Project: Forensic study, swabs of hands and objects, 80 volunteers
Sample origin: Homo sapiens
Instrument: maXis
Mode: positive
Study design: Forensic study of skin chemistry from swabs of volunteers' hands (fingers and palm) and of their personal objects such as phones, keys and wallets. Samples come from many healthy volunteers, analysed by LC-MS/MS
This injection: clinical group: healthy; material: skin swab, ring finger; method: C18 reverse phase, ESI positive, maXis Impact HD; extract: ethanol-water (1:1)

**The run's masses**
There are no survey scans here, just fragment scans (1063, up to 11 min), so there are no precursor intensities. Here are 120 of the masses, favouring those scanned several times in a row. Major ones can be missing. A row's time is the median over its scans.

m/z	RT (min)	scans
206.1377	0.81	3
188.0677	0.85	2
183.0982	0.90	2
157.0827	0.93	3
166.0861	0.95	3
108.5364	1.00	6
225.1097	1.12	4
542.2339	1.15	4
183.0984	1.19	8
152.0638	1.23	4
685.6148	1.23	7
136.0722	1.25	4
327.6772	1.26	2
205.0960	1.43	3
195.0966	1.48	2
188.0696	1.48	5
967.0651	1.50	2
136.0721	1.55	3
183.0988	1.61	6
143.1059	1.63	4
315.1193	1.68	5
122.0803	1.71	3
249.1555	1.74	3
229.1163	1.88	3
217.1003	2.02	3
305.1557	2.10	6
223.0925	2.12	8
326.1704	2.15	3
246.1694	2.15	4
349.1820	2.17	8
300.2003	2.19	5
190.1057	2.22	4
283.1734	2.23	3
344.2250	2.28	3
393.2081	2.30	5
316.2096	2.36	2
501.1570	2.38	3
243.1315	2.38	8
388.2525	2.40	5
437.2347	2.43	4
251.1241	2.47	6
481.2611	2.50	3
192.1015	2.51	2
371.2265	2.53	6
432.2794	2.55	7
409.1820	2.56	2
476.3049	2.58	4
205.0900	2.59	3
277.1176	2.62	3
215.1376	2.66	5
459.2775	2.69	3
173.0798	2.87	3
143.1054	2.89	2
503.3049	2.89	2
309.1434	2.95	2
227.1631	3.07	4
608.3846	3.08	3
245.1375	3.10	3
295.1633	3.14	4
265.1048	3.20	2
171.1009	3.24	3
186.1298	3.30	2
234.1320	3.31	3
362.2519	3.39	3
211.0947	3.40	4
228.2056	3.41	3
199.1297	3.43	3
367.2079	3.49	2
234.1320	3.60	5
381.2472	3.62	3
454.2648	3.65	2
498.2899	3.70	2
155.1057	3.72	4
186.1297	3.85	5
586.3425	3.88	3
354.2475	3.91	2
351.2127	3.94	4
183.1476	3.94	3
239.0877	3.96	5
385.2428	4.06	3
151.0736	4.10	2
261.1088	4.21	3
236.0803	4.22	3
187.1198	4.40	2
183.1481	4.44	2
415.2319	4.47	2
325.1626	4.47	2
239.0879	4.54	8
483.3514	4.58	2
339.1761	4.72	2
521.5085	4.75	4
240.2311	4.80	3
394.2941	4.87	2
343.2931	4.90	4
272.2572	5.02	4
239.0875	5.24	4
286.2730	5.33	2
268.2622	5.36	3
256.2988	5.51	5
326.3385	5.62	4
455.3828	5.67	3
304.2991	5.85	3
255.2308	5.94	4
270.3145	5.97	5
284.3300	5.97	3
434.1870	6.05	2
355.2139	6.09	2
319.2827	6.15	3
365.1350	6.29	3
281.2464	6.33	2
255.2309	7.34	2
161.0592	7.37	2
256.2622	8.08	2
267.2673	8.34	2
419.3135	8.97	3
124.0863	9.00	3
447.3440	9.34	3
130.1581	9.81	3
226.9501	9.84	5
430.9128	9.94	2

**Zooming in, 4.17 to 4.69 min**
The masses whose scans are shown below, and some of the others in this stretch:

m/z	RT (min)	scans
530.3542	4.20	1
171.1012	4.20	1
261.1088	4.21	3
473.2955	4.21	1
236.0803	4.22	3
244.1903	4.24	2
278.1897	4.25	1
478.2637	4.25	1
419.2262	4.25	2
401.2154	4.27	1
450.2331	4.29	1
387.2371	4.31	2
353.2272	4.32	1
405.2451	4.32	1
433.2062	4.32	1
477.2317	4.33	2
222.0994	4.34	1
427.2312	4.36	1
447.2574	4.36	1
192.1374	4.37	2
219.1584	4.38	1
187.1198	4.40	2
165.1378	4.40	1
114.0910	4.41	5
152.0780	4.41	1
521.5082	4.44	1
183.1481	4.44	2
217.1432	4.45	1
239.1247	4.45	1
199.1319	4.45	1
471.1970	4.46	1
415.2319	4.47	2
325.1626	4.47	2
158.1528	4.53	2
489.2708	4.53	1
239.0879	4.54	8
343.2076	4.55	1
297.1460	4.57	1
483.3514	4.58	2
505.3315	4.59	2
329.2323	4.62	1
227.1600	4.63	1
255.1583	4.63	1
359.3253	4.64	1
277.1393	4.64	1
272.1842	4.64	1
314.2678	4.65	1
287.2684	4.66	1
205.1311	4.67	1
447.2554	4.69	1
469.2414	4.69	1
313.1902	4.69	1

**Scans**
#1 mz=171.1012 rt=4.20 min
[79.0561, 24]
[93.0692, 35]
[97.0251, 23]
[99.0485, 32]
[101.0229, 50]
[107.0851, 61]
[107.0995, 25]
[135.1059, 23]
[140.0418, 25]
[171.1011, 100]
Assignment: Likely formula C9H14O3 ([M+H]+, ion C9H15O3+).

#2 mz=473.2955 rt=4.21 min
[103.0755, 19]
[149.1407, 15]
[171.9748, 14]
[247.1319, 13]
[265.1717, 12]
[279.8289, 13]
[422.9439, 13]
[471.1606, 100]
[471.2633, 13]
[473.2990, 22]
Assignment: Tentative composition C21H45O11+. A better scan would help confirm this. Some main peaks are unassigned, so the spectrum may be mixed.

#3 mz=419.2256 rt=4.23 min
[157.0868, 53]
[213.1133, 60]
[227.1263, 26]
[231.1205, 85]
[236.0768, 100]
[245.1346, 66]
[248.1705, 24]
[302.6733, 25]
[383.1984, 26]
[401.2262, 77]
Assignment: Tentative composition C20H35O9+. A better scan would help confirm this. Some main peaks are unassigned, so the spectrum may be mixed.

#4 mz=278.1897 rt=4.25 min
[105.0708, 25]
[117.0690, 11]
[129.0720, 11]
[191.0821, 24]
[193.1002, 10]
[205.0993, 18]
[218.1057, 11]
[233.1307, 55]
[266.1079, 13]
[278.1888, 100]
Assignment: Ion formula C20H24N+; adduct and structure open.

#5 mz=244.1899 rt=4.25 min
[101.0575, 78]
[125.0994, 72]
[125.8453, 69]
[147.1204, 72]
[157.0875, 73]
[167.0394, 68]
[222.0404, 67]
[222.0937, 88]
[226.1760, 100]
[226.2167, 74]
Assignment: Tentative composition C13H26NO3+. Some main peaks are unassigned, so the spectrum may be mixed.

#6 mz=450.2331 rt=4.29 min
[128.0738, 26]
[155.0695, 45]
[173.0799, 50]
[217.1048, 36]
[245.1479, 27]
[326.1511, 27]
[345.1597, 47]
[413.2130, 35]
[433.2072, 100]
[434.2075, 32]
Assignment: Tentative composition C20H36NO10+. A better scan would help confirm this.

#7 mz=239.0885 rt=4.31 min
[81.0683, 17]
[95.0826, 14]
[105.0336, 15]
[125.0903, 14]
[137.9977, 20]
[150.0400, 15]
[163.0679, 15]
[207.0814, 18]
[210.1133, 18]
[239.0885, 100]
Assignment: Tentative composition C10H16NaO5+. This ion alone may not settle the call.

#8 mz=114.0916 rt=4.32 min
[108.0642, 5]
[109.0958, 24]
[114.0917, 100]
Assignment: Ion formula C6H12NO+; adduct and structure open. A better scan would help confirm this.

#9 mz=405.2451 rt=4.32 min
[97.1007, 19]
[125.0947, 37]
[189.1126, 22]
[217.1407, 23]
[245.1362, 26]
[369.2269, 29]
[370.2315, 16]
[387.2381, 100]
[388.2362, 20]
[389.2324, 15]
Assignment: Tentative composition C20H37O8+.
Annotated peaks: 387.2381 C20H35O7+ (loss of H2O) | 370.2315 C20H34O6+• | 369.2269 C20H33O6+ (loss of 2 H2O) | 245.1362 C12H21O5+ (loss of C8H16O3) | 189.1126 C9H17O4+ | 125.0947 C8H13O+ | 97.1007 C7H13+

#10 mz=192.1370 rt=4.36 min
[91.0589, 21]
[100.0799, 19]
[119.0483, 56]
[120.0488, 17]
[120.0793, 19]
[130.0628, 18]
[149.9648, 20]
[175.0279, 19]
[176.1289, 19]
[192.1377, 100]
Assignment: Likely formula C12H17NO ([M+H]+, ion C12H18NO+). Some main peaks are unassigned, so the spectrum may be mixed.

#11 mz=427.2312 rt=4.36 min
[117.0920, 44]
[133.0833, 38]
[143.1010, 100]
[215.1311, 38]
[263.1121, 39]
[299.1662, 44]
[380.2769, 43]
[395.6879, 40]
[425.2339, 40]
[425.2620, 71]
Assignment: Tentative composition C20H36NaO8+. This ion alone may not settle the call. Some main peaks are unassigned, so the spectrum may be mixed.

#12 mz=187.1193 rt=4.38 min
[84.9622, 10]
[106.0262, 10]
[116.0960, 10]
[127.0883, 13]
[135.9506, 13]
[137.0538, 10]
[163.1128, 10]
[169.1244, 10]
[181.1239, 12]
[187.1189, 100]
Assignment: Ion formula C10H16N2Na+; adduct and structure open. This ion alone may not settle the call.

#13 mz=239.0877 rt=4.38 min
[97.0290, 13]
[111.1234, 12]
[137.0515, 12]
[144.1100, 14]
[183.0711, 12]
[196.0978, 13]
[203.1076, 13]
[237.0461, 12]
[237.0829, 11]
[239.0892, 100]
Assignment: Tentative composition C10H16NaO5+. This ion alone may not settle the call. Some main peaks are unassigned, so the spectrum may be mixed.

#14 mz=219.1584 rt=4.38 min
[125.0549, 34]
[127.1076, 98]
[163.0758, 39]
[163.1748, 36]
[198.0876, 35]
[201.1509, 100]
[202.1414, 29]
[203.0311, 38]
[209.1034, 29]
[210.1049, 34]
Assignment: Tentative composition C11H23O4+. Some main peaks are unassigned, so the spectrum may be mixed.

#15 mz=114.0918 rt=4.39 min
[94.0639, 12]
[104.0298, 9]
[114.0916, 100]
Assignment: Tentative composition C6H12NO+. A better scan would help confirm this.

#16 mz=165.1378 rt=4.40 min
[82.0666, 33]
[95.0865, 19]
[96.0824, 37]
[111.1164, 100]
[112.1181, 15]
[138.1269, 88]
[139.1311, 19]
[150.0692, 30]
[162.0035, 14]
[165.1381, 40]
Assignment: Likely formula C10H16N2 ([M+H]+, ion C10H17N2+). A better scan would help confirm this. (p = 0.85).
Annotated peaks: 165.1381 C10H17N2+ (precursor) | 138.1269 C9H16N+ (loss of HCN) | 111.1164 C8H15+ (loss of C2H2N2)
Chance of each structure for C10H16N2 [M+H]+: 2,5-diisocyano-2,4-dimethylhexane, [C-]#[N+]C(C)C(C)CC(C)(C)[N+]#[C-] (8%) | 1-isocyano-4-(isocyanomethyl)heptane, [C-]#[N+]CCCC(CCC)C[N+]#[C-] (3%) | other (89%)

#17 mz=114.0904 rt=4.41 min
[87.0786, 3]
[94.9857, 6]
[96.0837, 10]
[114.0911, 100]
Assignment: Tentative composition C6H12NO+.

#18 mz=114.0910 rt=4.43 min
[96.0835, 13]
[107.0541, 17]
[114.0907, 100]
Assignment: Ion formula C6H12NO+; adduct and structure open. A better scan would help confirm this.

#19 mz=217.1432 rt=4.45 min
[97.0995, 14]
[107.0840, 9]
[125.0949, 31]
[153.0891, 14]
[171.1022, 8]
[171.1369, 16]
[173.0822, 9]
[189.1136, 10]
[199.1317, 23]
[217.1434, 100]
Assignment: Ion formula C11H21O4+; adduct and structure open. A better scan would help confirm this.

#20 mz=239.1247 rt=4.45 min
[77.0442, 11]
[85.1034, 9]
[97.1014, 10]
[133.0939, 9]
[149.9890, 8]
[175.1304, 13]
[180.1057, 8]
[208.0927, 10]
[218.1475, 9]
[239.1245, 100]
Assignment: Ion formula C11H20NaO4+; adduct and structure open. This ion alone may not settle the call.

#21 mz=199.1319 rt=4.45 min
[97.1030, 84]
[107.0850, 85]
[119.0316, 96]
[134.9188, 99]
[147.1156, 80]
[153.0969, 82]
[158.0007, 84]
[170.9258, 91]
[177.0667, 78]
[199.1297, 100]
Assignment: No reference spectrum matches. Formula: undetermined. Small ions: 107.0850 C8H11+.

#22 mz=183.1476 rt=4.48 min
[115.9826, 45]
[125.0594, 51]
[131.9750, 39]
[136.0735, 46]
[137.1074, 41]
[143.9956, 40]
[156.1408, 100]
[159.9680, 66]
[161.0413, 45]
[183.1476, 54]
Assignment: Tentative composition C10H19N2O+. A better scan would help confirm this. Some main peaks are unassigned, so the spectrum may be mixed.

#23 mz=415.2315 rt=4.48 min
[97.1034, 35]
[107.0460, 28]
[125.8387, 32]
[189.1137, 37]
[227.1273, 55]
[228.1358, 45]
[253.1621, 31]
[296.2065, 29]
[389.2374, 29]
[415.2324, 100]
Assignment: Tentative composition C21H35O8+. This ion alone may not settle the call. Some main peaks are unassigned, so the spectrum may be mixed.

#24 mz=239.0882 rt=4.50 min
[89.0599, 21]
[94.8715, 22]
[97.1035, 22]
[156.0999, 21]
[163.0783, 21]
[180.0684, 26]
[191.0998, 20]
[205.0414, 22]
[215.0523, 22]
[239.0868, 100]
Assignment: Tentative composition C10H16NaO5+. This ion alone may not settle the call. Some main peaks are unassigned, so the spectrum may be mixed.

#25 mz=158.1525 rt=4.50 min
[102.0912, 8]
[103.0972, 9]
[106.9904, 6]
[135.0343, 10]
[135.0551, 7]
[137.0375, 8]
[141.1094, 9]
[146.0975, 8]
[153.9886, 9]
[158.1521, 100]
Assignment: Tentative composition C9H20NO+. A better scan would help confirm this.

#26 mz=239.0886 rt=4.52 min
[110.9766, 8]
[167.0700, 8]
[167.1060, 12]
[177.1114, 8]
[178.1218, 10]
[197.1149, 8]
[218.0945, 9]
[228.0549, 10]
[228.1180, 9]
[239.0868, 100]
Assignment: Tentative composition C10H16NaO5+. This ion alone may not settle the call.

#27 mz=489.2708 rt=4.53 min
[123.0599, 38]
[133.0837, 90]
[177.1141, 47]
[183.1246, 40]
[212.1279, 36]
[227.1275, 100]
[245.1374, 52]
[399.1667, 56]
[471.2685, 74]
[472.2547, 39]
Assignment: Tentative composition C25H37N4O6+. The call may need more than this one scan. (p = 0.61).
Annotated peaks: 399.1667 C22H25NO6+• | 212.1279 C11H18NO3+

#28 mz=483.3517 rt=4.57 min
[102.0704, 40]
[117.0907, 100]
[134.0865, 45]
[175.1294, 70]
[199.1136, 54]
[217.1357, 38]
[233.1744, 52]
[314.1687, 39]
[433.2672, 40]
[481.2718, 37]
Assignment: Ion formula C24H51O9+; adduct and structure open. A better scan would help confirm this. Some main peaks are unassigned, so the spectrum may be mixed.

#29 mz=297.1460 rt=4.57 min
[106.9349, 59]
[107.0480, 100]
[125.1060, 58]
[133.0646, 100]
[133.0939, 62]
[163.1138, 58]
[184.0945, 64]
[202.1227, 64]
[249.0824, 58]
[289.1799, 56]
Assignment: Tentative composition C19H21O3+. A better scan would help confirm this. Some main peaks are unassigned, so the spectrum may be mixed.

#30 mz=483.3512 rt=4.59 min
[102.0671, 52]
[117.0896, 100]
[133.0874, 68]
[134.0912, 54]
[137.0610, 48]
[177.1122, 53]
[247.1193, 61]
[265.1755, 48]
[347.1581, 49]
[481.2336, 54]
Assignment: Ion formula C24H51O9+; adduct and structure open. A better scan would help confirm this. Some main peaks are unassigned, so the spectrum may be mixed.

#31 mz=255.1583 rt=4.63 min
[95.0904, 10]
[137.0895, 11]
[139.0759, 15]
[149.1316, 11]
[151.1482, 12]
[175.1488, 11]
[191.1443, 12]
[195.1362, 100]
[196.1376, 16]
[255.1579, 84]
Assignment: Tentative composition C14H23O4+. (p = 0.63).
Annotated peaks: 255.1579 C14H23O4+ (precursor) | 195.1362 C12H19O2+ (loss of C2H4O2) | 175.1488 C13H19+ (loss of CH4O4) | 151.1482 C11H19+ (loss of C3H4O4) | 149.1316 C11H17+ (loss of C3H6O4) | 139.0759 C8H11O2+ (loss of C6H12O2)

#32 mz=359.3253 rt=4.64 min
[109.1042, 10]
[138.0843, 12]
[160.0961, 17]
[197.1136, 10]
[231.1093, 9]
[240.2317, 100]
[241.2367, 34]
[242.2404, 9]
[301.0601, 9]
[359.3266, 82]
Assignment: [M]+ of C20H43N2O3; a weak lead is CCCCCCCCCCCC(=O)NCCC[N+](C)(C)CC(O)CO or something close to it. A better scan would help confirm this. (p = 0.55).
Annotated peaks: 359.3266 C20H43N2O3+ (precursor) | 240.2317 C15H30NO+ (loss of C5H13NO2) | 160.0961 C7H14NO3+ (loss of C13H29N)

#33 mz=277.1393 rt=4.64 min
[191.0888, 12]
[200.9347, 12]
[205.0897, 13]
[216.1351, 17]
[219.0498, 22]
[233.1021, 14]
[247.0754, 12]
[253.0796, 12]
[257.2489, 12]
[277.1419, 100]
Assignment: Tentative composition C14H22NaO4+. This ion alone may not settle the call. Some main peaks are unassigned, so the spectrum may be mixed.

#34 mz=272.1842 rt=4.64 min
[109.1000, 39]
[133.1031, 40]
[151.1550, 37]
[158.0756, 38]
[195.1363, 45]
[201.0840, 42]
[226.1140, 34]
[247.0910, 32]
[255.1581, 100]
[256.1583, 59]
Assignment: Tentative composition C14H26NO4+. Some main peaks are unassigned, so the spectrum may be mixed.

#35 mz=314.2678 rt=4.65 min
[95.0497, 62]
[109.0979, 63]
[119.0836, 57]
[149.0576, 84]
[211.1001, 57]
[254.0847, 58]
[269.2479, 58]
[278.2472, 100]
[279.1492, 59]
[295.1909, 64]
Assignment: Ion formula C18H36NO3+; adduct and structure open. Some main peaks are unassigned, so the spectrum may be mixed.

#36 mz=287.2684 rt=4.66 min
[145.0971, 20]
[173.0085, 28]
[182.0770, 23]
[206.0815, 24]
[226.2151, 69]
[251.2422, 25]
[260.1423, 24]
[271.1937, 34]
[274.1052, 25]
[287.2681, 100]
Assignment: Tentative composition C16H35N2O2+. Some main peaks are unassigned, so the spectrum may be mixed.

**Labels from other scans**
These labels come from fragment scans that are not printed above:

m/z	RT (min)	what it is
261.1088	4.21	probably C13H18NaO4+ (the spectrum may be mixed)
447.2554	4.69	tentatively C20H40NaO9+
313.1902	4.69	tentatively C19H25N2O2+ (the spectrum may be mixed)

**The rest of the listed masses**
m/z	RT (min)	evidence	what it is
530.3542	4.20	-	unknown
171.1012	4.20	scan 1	probably C9H14O3 [M+H]+
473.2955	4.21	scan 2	tentatively C21H45O11+ (the spectrum may be mixed)
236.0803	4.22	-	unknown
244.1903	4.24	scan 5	tentatively C13H26NO3+ (the spectrum may be mixed)
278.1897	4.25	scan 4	probably C20H24N+
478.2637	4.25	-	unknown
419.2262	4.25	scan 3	tentatively C20H35O9+ (the spectrum may be mixed)
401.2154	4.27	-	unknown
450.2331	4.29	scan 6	tentatively C20H36NO10+
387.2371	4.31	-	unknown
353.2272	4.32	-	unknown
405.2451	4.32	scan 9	tentatively C20H37O8+
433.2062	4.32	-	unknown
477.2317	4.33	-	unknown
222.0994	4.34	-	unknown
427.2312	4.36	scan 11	tentatively C20H36NaO8+ (the spectrum may be mixed)
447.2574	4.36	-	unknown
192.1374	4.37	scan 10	probably C12H17NO [M+H]+ (the spectrum may be mixed)
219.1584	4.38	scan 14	tentatively C11H23O4+ (the spectrum may be mixed)
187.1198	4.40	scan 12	probably C10H16N2Na+
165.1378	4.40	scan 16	probably C10H16N2 [M+H]+
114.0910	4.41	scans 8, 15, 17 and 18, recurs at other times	probably C6H12NO+ (perhaps background, or a peak's tail)
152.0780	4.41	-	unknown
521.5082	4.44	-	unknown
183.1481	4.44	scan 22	tentatively C10H19N2O+ (the spectrum may be mixed)
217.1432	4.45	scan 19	probably C11H21O4+
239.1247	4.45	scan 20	probably C11H20NaO4+
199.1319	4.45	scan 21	unknown
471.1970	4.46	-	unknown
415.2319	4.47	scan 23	tentatively C21H35O8+ (the spectrum may be mixed)
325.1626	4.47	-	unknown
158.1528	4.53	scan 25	tentatively C9H20NO+
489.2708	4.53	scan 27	tentatively C25H37N4O6+
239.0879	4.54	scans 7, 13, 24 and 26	tentatively C10H16NaO5+
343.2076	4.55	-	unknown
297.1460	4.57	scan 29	tentatively C19H21O3+ (the spectrum may be mixed)
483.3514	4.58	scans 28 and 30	probably C24H51O9+ (the spectrum may be mixed)
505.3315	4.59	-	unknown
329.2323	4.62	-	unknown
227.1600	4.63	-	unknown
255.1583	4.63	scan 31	tentatively C14H23O4+
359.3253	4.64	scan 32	tentatively CCCCCCCCCCCC(=O)NCCC[N+](C)(C)CC(O)CO or an isomer, C20H43N2O3 [M]+, usually a lab contaminant
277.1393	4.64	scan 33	tentatively C14H22NaO4+ (the spectrum may be mixed)
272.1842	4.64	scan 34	tentatively C14H26NO4+ (the spectrum may be mixed)
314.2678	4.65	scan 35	probably C18H36NO3+ (the spectrum may be mixed)
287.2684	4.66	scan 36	tentatively C16H35N2O2+ (the spectrum may be mixed)
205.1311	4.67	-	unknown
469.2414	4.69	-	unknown